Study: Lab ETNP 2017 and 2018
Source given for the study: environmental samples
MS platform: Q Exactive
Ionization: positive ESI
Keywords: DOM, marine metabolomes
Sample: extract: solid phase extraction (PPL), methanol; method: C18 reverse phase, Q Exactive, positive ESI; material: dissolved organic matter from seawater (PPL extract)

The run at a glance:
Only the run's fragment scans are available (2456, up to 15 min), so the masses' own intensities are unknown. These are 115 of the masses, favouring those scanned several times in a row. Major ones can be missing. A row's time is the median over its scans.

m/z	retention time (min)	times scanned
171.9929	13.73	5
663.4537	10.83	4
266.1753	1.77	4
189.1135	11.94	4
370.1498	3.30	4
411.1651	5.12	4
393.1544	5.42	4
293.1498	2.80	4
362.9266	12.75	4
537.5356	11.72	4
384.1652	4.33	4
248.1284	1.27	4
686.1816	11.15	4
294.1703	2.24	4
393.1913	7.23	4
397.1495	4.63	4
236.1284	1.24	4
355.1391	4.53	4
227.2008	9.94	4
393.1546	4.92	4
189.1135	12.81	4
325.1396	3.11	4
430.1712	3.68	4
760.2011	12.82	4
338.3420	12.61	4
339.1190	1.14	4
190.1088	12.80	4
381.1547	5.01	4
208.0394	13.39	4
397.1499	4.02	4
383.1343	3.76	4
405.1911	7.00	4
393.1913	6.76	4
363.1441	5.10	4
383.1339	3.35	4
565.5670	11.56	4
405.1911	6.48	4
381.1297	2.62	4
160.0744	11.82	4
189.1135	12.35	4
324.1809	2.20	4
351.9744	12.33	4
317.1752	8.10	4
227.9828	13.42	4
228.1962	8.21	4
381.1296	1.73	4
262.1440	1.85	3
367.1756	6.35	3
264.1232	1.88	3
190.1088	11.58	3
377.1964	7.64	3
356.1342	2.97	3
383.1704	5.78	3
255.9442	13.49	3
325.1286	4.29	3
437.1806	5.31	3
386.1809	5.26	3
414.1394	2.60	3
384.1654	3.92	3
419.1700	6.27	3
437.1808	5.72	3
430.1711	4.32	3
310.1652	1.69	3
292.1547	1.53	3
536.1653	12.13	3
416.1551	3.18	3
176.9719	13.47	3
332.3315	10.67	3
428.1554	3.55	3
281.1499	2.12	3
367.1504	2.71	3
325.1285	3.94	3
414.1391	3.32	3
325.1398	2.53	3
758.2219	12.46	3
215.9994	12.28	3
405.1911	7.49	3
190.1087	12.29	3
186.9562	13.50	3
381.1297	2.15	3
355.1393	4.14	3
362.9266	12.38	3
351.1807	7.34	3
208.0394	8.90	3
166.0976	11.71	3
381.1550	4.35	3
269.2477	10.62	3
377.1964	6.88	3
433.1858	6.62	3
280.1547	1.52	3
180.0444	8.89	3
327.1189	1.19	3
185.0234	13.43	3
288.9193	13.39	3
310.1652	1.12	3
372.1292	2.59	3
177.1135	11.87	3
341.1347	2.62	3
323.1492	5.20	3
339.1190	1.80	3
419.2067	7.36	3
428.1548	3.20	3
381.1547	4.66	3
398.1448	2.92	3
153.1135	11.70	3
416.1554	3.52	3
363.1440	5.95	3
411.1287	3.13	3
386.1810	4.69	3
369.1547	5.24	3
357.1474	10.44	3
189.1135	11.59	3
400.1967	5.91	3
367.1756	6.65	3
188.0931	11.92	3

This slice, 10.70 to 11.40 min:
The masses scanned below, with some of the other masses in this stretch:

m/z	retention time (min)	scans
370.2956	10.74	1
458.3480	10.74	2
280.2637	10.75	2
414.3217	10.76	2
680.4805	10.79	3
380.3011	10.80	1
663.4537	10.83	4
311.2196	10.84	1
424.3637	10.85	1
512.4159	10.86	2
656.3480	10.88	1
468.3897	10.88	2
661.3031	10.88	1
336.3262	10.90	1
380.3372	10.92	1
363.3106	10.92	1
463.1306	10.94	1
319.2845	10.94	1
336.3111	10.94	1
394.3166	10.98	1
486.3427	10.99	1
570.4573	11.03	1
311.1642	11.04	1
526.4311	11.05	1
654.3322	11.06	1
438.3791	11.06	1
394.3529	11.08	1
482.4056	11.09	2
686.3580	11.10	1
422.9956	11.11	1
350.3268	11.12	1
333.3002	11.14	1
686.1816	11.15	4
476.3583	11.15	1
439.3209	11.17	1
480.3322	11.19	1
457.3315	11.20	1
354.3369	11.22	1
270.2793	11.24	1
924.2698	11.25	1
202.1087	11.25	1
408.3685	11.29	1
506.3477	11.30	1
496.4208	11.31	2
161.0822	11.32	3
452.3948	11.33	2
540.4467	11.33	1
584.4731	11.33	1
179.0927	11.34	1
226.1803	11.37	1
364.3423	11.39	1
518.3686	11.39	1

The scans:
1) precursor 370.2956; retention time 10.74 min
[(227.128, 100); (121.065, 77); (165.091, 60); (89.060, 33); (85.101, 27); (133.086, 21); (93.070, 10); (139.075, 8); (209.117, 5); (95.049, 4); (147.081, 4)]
Ion C21H40NO4+, likely [M+NH4]+ of C21H36O4; structure open. (p = 0.99). Class: Phenol ethers.
Fragment ions: 227.128: C12H19O4+ | 165.091: C10H13O2+ | 147.081: C10H11O+ | 139.075: C8H11O2+ | 121.065: C8H9O+ | 95.049: C6H7O+ | 93.070: C7H9+ | 85.101: C6H13+
Structure candidates for C21H36O4 [M+NH4]+, most likely first: CCCCCCC(C)(C)c1ccc(OCCOCCOCCO)cc1: 0.29 | not listed: 0.71

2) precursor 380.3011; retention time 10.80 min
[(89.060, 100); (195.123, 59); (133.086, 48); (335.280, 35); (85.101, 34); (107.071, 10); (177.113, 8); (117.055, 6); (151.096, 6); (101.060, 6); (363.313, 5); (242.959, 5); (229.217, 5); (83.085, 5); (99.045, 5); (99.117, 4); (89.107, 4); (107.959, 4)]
Ion C19H42NO6+, likely [M+NH4]+ of C19H38O6; structure open. (p = 0.98). Class: Carboxylic acids and derivatives.
Fragment ions: 335.280: C18H39O5+ (CH3NO lost) | 229.217: C14H29O2+ | 195.123: C8H19O5+ | 177.113: C8H17O4+ | 151.096: C6H15O4+ | 133.086: C6H13O3+ | 117.055: C5H9O3+ | 107.071: C4H11O3+ | 101.060: C5H9O2+ | 99.117: C7H15+ | 99.045: C5H7O2+ | 89.060: C4H9O2+ | 85.101: C6H13+ | 83.085: C6H11+
Structure candidates for C19H38O6 [M+NH4]+, most likely first: CCCCCCCCCCOCCOCCOCCOCCOC=O (in silico): 0.18 | not listed: 0.82

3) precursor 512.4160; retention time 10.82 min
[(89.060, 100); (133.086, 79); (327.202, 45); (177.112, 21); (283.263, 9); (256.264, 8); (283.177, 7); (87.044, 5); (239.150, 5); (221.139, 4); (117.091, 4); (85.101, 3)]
Ion C26H58NO8+, likely [M+NH4]+ of C26H54O8; structure open. (p = 0.95). Class: Organooxygen compounds.
Fragment ions: 327.202: C14H31O8+ | 256.264: C16H34NO+ | 239.150: C10H23O6+ | 221.139: C10H21O5+ | 177.112: C8H17O4+ | 133.086: C6H13O3+ | 117.091: C6H13O2+ | 89.060: C4H9O2+ | 87.044: C4H7O2+

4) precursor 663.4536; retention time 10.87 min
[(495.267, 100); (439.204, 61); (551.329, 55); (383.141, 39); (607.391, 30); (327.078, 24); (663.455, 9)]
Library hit: Tris(2,4-di-tert-butylphenyl)phosphate; C42H63O4P; [M+H]+; CC(C)(C)c1ccc(OP(=O)(Oc2ccc(C(C)(C)C)cc2C(C)(C)C)Oc2ccc(C(C)(C)C)cc2C(C)(C)C)c(C(C)(C)C)c1.
Fragment ions: 663.455: C42H64O4P+ precursor | 607.391: C38H56O4P+ (C4H8 lost) | 551.329: C34H48O4P+ | 495.267: C30H40O4P+ | 439.204: C26H32O4P+ | 383.141: C22H24O4P+

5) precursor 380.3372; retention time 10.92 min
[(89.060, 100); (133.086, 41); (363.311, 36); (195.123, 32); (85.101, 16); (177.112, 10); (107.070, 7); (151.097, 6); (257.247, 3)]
[M+NH4]+ of C20H42O5; probably 3,6,9,12-Tetraoxatetracosan-1-ol, CCCCCCCCCCCCOCCOCCOCCOCCO or a near isomer. (p = 0.83).
Fragment ions: 363.311: C20H43O5+ (NH3 lost) | 195.123: C8H19O5+ | 151.097: C6H15O4+ | 107.070: C4H11O3+ | 85.101: C6H13+

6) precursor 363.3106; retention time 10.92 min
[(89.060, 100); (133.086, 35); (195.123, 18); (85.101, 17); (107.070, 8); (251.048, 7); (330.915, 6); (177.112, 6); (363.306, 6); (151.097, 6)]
Comes out with scan 5, and together they fit one molecule, C20H42O5, as [M+NH4]+ there and [M+H]+ here. The ion is then C20H43O5+.
Fragment ions: 195.123: C8H19O5+ | 151.097: C6H15O4+ | 107.070: C4H11O3+ | 85.101: C6H13+

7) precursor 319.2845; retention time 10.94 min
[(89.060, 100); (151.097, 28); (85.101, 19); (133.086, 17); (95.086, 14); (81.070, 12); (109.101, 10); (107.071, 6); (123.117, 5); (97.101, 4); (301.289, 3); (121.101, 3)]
Tentative: Triethylene Glycol Monododecyl Ether (C18H38O4, [M+H]+), CCCCCCCCCCCCOCCOCCOCCO, or a close isomer. The spectrum does not place double bonds or branches.
Fragment ions: 151.097: C6H15O4+ | 107.071: C4H11O3+ | 97.101: C7H13+ | 85.101: C6H13+

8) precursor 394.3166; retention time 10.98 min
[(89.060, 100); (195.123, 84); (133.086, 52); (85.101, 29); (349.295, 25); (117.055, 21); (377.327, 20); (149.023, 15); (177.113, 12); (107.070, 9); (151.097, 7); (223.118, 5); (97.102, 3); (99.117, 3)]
Ion C20H44NO6+, likely [M+NH4]+ of C20H40O6; structure open. (p = 0.92). Class: Carboxylic acids and derivatives.
Fragment ions: 349.295: C19H41O5+ (CH3NO lost) | 223.118: C9H19O6+ | 195.123: C8H19O5+ | 177.113: C8H17O4+ | 151.097: C6H15O4+ | 133.086: C6H13O3+ | 117.055: C5H9O3+ | 107.070: C4H11O3+ | 89.060: C4H9O2+ | 85.101: C6H13+
Structure candidates for C20H40O6 [M+NH4]+, most likely first: CCCCCCCCCCCOCCOCCOCCOCCOC=O (in silico): 0.11 | CCCCCCCCC=COCCOCCOCCOCCOCCO (in silico): 0.03 | not listed: 0.86

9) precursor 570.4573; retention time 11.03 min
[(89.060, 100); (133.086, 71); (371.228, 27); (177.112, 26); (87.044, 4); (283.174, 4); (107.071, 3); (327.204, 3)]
Ion C29H64NO9+, likely [M+NH4]+ of C29H60O9; structure open. (p = 0.96). Class: Organooxygen compounds.
Fragment ions: 371.228: C16H35O9+ | 177.112: C8H17O4+ | 133.086: C6H13O3+ | 89.060: C4H9O2+ | 87.044: C4H7O2+
Structure candidates for C29H60O9 [M+NH4]+, most likely first: CCCCCCCCCCCC(C)OCCOCCOCCOCCOCCOCCOCCOCCO: 0.26 | CCCCCCCCCCCCCOCCOCCOCCOCCOCCOCCOCCOCCO: 0.14 | CCCCCCCCCCC(CC)OCCOCCOCCOCCOCCOCCOCCOCCO (in silico): 0.04 | CCCCCCC(CCCCCC)OCCOCCOCCOCCOCCOCCOCCOCCO (in silico): 0.03 | not listed: 0.53

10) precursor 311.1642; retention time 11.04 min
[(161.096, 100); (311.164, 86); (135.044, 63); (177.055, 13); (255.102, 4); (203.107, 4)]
C20H22O3, seen as [M+H]+. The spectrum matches Avobenzone, COc1ccc(C(=O)CC(=O)c2ccc(C(C)(C)C)cc2)cc1 (MSI level 2). Belongs to Linear 1,3-diarylpropanoids.
Fragment ions: 311.164: C20H23O3+ precursor | 255.102: C16H15O3+ (piece *c1ccc(C(=O)CC(=O)c2ccc(OC)cc2)cc1) | 203.107: C13H15O2+ (piece *C(=O)CC(=O)c1ccc(C(C)(C)C)cc1) | 177.055: C10H9O3+ (piece *C(=O)CC(=O)c1ccc(OC)cc1) | 161.096: C11H13O+ (piece *C(=O)c1ccc(C(C)(C)C)cc1) | 135.044: C8H7O2+ methylenedioxybenzyl or methoxybenzoyl

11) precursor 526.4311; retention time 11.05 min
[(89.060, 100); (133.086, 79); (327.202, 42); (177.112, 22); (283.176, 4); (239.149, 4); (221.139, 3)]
Ion C27H60NO8+, likely [M+NH4]+ of C27H56O8; structure open. (p = 0.99). Class: Organooxygen compounds.
Fragment ions: 327.202: C14H31O8+ | 283.176: C12H27O7+
Structure candidates for C27H56O8 [M+NH4]+, most likely first: CCCCCCCCCCCCCOCCOCCOCCOCCOCCOCCOCCO: 0.19 | CCCCCCCCCCCC(C)OCCOCCOCCOCCOCCOCCOCCO (in silico): 0.10 | not listed: 0.71

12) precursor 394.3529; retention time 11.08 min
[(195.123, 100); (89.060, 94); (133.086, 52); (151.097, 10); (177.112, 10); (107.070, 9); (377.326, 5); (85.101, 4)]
Ion C21H48NO5+, likely [M+NH4]+ of C21H44O5; structure open. (p = 0.98). Class: Organooxygen compounds.
Fragment ions: 377.326: C21H45O5+ (NH3 lost) | 195.123: C8H19O5+ | 151.097: C6H15O4+ | 107.070: C4H11O3+
Structure candidates for C21H44O5 [M+NH4]+, most likely first: 2-[2-[2-(2-tridecoxyethoxy)ethoxy]ethoxy]ethanol, CCCCCCCCCCCCCOCCOCCOCCOCCO: 0.13 | 2-[2-[2-(2-tridecan-7-yloxyethoxy)ethoxy]ethoxy]ethanol, CCCCCCC(CCCCCC)OCCOCCOCCOCCO: 0.06 | CCCCCCCCCCCC(C)OCCOCCOCCOCCO (in silico): 0.04 | not listed: 0.77

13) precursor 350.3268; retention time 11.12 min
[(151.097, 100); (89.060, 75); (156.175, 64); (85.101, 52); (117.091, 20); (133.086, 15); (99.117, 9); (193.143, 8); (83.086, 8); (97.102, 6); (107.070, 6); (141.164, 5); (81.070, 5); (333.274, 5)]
Composition C19H44NO4+; not identified further. (p = 1.00). Class: Organooxygen compounds.
Fragment ions: 193.143: C9H21O4+ | 156.175: C10H22N+ | 151.097: C6H15O4+ | 141.164: C10H21+ | 117.091: C6H13O2+ | 107.070: C4H11O3+ | 99.117: C7H15+ | 97.102: C7H13+ | 85.101: C6H13+ | 83.086: C6H11+ | 81.070: C6H9+

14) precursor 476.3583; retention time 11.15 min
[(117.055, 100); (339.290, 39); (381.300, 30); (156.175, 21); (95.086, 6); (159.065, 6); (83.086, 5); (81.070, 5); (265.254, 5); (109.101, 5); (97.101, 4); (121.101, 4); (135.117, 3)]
Composition C25H50NO7+; not identified further. (p = 1.00).
Fragment ions: 381.300: C23H41O4+ | 339.290: C21H39O3+ | 265.254: C18H33O+ | 159.065: C7H11O4+ | 156.175: C10H22N+ | 121.101: C9H13+ | 117.055: C5H9O3+ | 109.101: C8H13+ | 97.101: C7H13+ | 95.086: C7H11+ | 83.086: C6H11+ | 81.070: C6H9+

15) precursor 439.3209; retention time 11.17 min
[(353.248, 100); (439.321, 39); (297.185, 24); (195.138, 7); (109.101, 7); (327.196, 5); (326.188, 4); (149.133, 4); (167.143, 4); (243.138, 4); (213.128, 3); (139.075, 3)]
Composition C29H43O3+; not identified further. (p = 0.97).
Fragment ions: 439.321: C29H43O3+ precursor | 353.248: C24H33O2+ (C5H10O lost) | 327.196: C21H27O3+ | 297.185: C20H25O2+ | 195.138: C12H19O2+ | 149.133: C11H17+ | 109.101: C8H13+

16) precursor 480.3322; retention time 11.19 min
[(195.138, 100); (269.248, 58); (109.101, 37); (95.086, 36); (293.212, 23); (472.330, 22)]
Best ion formula, uncertain: C27H46NO6+. (p = 0.69).
Fragment ions: 293.212: C18H29O3+ | 269.248: C17H33O2+ | 195.138: C12H19O2+ | 109.101: C8H13+ | 95.086: C7H11+
Structure candidates, most likely first: CC=CC=CCCCC(=O)OCCCOC(=O)CC1CC(C)(C)CC(C)(CNC(=O)OCC)C1 as [M+H]+: 0.16 | CC1CCC2(OC1)OC1CC3C4COC(=O)C5CC(O)C(O)CC5(C)C4CCC3(C)C1C2C as [M+NH4]+: 0.03 | not listed: 0.81

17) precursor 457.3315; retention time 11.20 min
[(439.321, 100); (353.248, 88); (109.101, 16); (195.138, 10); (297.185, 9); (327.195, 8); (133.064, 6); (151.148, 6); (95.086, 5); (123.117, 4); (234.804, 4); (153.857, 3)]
Composition C29H45O4+; not identified further. (p = 0.99).
Fragment ions: 439.321: C29H43O3+ (H2O lost) | 353.248: C24H33O2+ | 327.195: C21H27O3+ | 297.185: C20H25O2+ | 195.138: C12H19O2+ | 151.148: C11H19+ | 133.064: C9H9O+ | 109.101: C8H13+ | 95.086: C7H11+

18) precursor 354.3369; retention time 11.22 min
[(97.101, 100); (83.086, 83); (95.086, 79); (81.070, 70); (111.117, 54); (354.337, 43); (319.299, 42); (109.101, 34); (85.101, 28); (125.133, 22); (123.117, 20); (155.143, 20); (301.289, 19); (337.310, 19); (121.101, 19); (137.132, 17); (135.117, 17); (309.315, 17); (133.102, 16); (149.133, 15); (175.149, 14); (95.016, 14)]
Composition C22H44NO2+; not identified further. (p = 0.96).
Fragment ions: 354.337: C22H44NO2+ precursor | 337.310: C22H41O2+ (NH3 lost) | 319.299: C22H39O+ (H2O + NH3 lost) | 309.315: C21H41O+ (CH3NO lost) | 301.289: C22H37+ (2 H2O + NH3 lost) | 175.149: C13H19+ | 155.143: C10H19O+ | 149.133: C11H17+ | 137.132: C10H17+ | 135.117: C10H15+ | 133.102: C10H13+ | 125.133: C9H17+ | 123.117: C9H15+ | 121.101: C9H13+ | 111.117: C8H15+ | 109.101: C8H13+ | 97.101: C7H13+ | 95.086: C7H11+ | 85.101: C6H13+ | 83.086: C6H11+ | 81.070: C6H9+

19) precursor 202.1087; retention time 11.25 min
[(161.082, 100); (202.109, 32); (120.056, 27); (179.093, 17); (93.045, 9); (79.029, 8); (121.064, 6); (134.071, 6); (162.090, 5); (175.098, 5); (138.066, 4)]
Composition C10H12N5+; not identified further. (p = 0.99).
Fragment ions: 202.109: C10H12N5+ precursor | 175.098: C9H11N4+ (HCN lost) | 161.082: C8H9N4+ (C2H3N lost) | 134.071: C7H8N3+ (C3H4N2 lost) | 120.056: C6H6N3+ (C4H6N2 lost) | 93.045: C5H5N2+ | 79.029: C4H3N2+

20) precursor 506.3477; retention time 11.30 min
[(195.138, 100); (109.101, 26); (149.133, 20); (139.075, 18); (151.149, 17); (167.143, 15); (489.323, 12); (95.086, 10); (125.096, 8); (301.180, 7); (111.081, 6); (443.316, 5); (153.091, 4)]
Ion C29H48NO6+, likely [M+NH4]+ of C29H44O6; structure open. (p = 0.87).
Fragment ions: 489.323: C29H45O6+ (NH3 lost) | 443.316: C28H43O4+ (CH5NO2 lost) | 301.180: C19H25O3+ | 195.138: C12H19O2+ | 167.143: C11H19O+ | 153.091: C9H13O2+ | 151.149: C11H19+ | 149.133: C11H17+ | 139.075: C8H11O2+ | 125.096: C8H13O+ | 111.081: C7H11O+ | 109.101: C8H13+ | 95.086: C7H11+

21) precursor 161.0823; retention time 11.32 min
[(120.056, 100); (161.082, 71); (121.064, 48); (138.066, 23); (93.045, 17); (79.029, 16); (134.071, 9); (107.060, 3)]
Composition C8H9N4+; not identified further. (p = 1.00).
Fragment ions: 161.082: C8H9N4+ precursor | 134.071: C7H8N3+ (HCN lost) | 121.064: C6H7N3+• | 120.056: C6H6N3+ (C2H3N lost) | 93.045: C5H5N2+ (C3H4N2 lost) | 79.029: C4H3N2+ (C4H6N2 lost)

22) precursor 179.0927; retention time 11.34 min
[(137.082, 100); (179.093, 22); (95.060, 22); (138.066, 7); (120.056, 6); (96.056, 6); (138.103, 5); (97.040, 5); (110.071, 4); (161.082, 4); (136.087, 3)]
Composition C8H11N4O+; not identified further. (p = 0.96).
Fragment ions: 179.093: C8H11N4O+ precursor | 138.066: C6H8N3O+ (C2H3N lost) | 137.082: C6H9N4+ (C2H2O lost) | 120.056: C6H6N3+ (C2H5NO lost) | 110.071: C5H8N3+ (C3H3NO lost) | 97.040: C4H5N2O+ (C4H6N2 lost) | 96.056: C4H6N3+ (C4H5NO lost) | 95.060: C5H7N2+ (C3H4N2O lost)

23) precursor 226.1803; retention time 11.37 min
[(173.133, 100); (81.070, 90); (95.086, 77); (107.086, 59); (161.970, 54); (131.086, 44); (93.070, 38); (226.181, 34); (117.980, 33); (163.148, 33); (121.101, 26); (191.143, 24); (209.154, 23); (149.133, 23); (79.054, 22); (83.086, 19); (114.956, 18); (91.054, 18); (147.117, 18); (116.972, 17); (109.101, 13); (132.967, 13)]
Composition C13H24NO2+; not identified further. (p = 1.00).
Fragment ions: 226.181: C13H24NO2+ precursor | 209.154: C13H21O2+ (NH3 lost) | 191.143: C13H19O+ (H2O + NH3 lost) | 173.133: C13H17+ (2 H2O + NH3 lost) | 163.148: C12H19+ (CH5NO2 lost) | 149.133: C11H17+ (C2H7NO2 lost) | 147.117: C11H15+ | 131.086: C10H11+ | 121.101: C9H13+ | 109.101: C8H13+ | 107.086: C8H11+ | 95.086: C7H11+ | 93.070: C7H9+ | 91.054: C7H7+ | 83.086: C6H11+ | 81.070: C6H9+ | 79.054: C6H7+

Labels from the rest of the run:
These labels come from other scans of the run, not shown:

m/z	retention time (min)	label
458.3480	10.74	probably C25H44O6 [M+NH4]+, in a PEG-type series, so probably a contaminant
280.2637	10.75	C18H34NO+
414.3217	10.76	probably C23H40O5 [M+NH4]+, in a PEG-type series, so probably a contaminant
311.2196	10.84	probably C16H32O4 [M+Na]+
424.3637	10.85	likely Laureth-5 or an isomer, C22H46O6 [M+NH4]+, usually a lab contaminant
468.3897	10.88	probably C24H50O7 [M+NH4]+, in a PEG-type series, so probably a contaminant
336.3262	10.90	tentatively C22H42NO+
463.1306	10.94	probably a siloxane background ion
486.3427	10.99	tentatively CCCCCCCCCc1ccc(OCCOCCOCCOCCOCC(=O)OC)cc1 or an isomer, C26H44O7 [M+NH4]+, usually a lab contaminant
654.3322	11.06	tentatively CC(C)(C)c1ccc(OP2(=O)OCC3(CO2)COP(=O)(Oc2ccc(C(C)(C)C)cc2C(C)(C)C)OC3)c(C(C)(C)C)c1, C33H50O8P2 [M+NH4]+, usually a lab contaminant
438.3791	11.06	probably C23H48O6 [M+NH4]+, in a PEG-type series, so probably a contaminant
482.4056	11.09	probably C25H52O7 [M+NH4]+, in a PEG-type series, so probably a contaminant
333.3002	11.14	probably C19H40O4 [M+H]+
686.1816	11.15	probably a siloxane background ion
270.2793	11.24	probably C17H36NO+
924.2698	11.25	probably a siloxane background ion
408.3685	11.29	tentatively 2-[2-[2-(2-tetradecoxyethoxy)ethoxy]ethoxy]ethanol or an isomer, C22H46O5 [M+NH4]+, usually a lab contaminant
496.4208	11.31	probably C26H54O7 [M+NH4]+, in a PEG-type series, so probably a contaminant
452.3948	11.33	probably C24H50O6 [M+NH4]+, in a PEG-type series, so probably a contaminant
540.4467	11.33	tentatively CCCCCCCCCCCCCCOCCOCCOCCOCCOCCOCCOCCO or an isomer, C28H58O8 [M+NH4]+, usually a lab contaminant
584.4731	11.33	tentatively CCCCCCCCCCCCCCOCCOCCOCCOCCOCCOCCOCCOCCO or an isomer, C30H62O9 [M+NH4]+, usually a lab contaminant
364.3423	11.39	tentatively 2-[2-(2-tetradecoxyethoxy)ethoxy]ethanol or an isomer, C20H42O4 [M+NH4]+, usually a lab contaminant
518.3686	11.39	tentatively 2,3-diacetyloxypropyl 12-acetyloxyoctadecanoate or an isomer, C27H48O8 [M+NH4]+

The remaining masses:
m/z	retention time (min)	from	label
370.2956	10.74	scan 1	probably C21H36O4 [M+NH4]+, in a PEG-type series, so probably a contaminant
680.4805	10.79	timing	probably [M+NH4]+ of the molecule that gives 663.4537 (putatively Tris(2,4-di-tert-butylphenyl)phosphate), usually a lab contaminant
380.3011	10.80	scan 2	probably C19H38O6 [M+NH4]+
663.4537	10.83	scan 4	putatively Tris(2,4-di-tert-butylphenyl)phosphate, C42H63O4P [M+H]+, usually a lab contaminant
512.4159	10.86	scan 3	probably C26H54O8 [M+NH4]+, in a PEG-type series, so probably a contaminant
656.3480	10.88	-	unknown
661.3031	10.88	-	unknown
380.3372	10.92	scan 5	likely 3,6,9,12-Tetraoxatetracosan-1-ol or an isomer, C20H42O5 [M+NH4]+, usually a lab contaminant
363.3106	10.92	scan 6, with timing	probably [M+H]+ of the molecule that gives 380.3372 (likely 3,6,9,12-Tetraoxatetracosan-1-ol or an isomer), usually a lab contaminant
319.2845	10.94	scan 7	tentatively Triethylene Glycol Monododecyl Ether or an isomer, C18H38O4 [M+H]+, usually a lab contaminant
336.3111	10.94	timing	probably [M+NH4]+ of the molecule that gives 319.2845 (tentatively Triethylene Glycol Monododecyl Ether or an isomer), usually a lab contaminant
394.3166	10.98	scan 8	probably C20H40O6 [M+NH4]+
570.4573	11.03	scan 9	probably C29H60O9 [M+NH4]+, in a PEG-type series, so probably a contaminant
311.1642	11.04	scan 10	putatively Avobenzone, C20H22O3 [M+H]+
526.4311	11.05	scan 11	probably C27H56O8 [M+NH4]+, in a PEG-type series, so probably a contaminant
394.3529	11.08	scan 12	probably C21H44O5 [M+NH4]+, in a PEG-type series, so probably a contaminant
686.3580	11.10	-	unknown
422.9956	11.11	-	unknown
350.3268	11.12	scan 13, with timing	probably [M+NH4]+ of the molecule that gives 333.3002 (C19H40O4)
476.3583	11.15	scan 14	C25H50NO7+
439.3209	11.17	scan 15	C29H43O3+
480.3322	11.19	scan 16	tentatively C27H46NO6+
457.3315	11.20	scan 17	C29H45O4+
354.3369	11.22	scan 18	C22H44NO2+
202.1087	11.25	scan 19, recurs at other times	C10H12N5+ (perhaps background, or a peak's tail)
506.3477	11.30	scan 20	probably C29H44O6 [M+NH4]+
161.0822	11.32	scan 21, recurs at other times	C8H9N4+ (perhaps background, or a peak's tail)
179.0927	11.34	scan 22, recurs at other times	C8H11N4O+ (perhaps background, or a peak's tail)
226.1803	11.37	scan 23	C13H24NO2+

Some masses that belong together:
- At 10.83 min, 2 masses probably come from one molecule, putatively Tris(2,4-di-tert-butylphenyl)phosphate (C42H63O4P), usually a lab contaminant: 663.4537 [M+H]+ and 680.4805 [M+NH4]+.
- At 10.92 min, 2 masses probably come from one molecule, likely 3,6,9,12-Tetraoxatetracosan-1-ol or an isomer (C20H42O5), usually a lab contaminant: 380.3372 [M+NH4]+ and 363.3106 [M+H]+.
- At 10.94 min, 2 masses probably come from one molecule, tentatively Triethylene Glycol Monododecyl Ether or an isomer (C18H38O4), usually a lab contaminant: 319.2845 [M+H]+ and 336.3111 [M+NH4]+.
- At 11.14 min, 2 masses probably come from one molecule, C19H40O4: 333.3002 [M+H]+ and 350.3268 [M+NH4]+.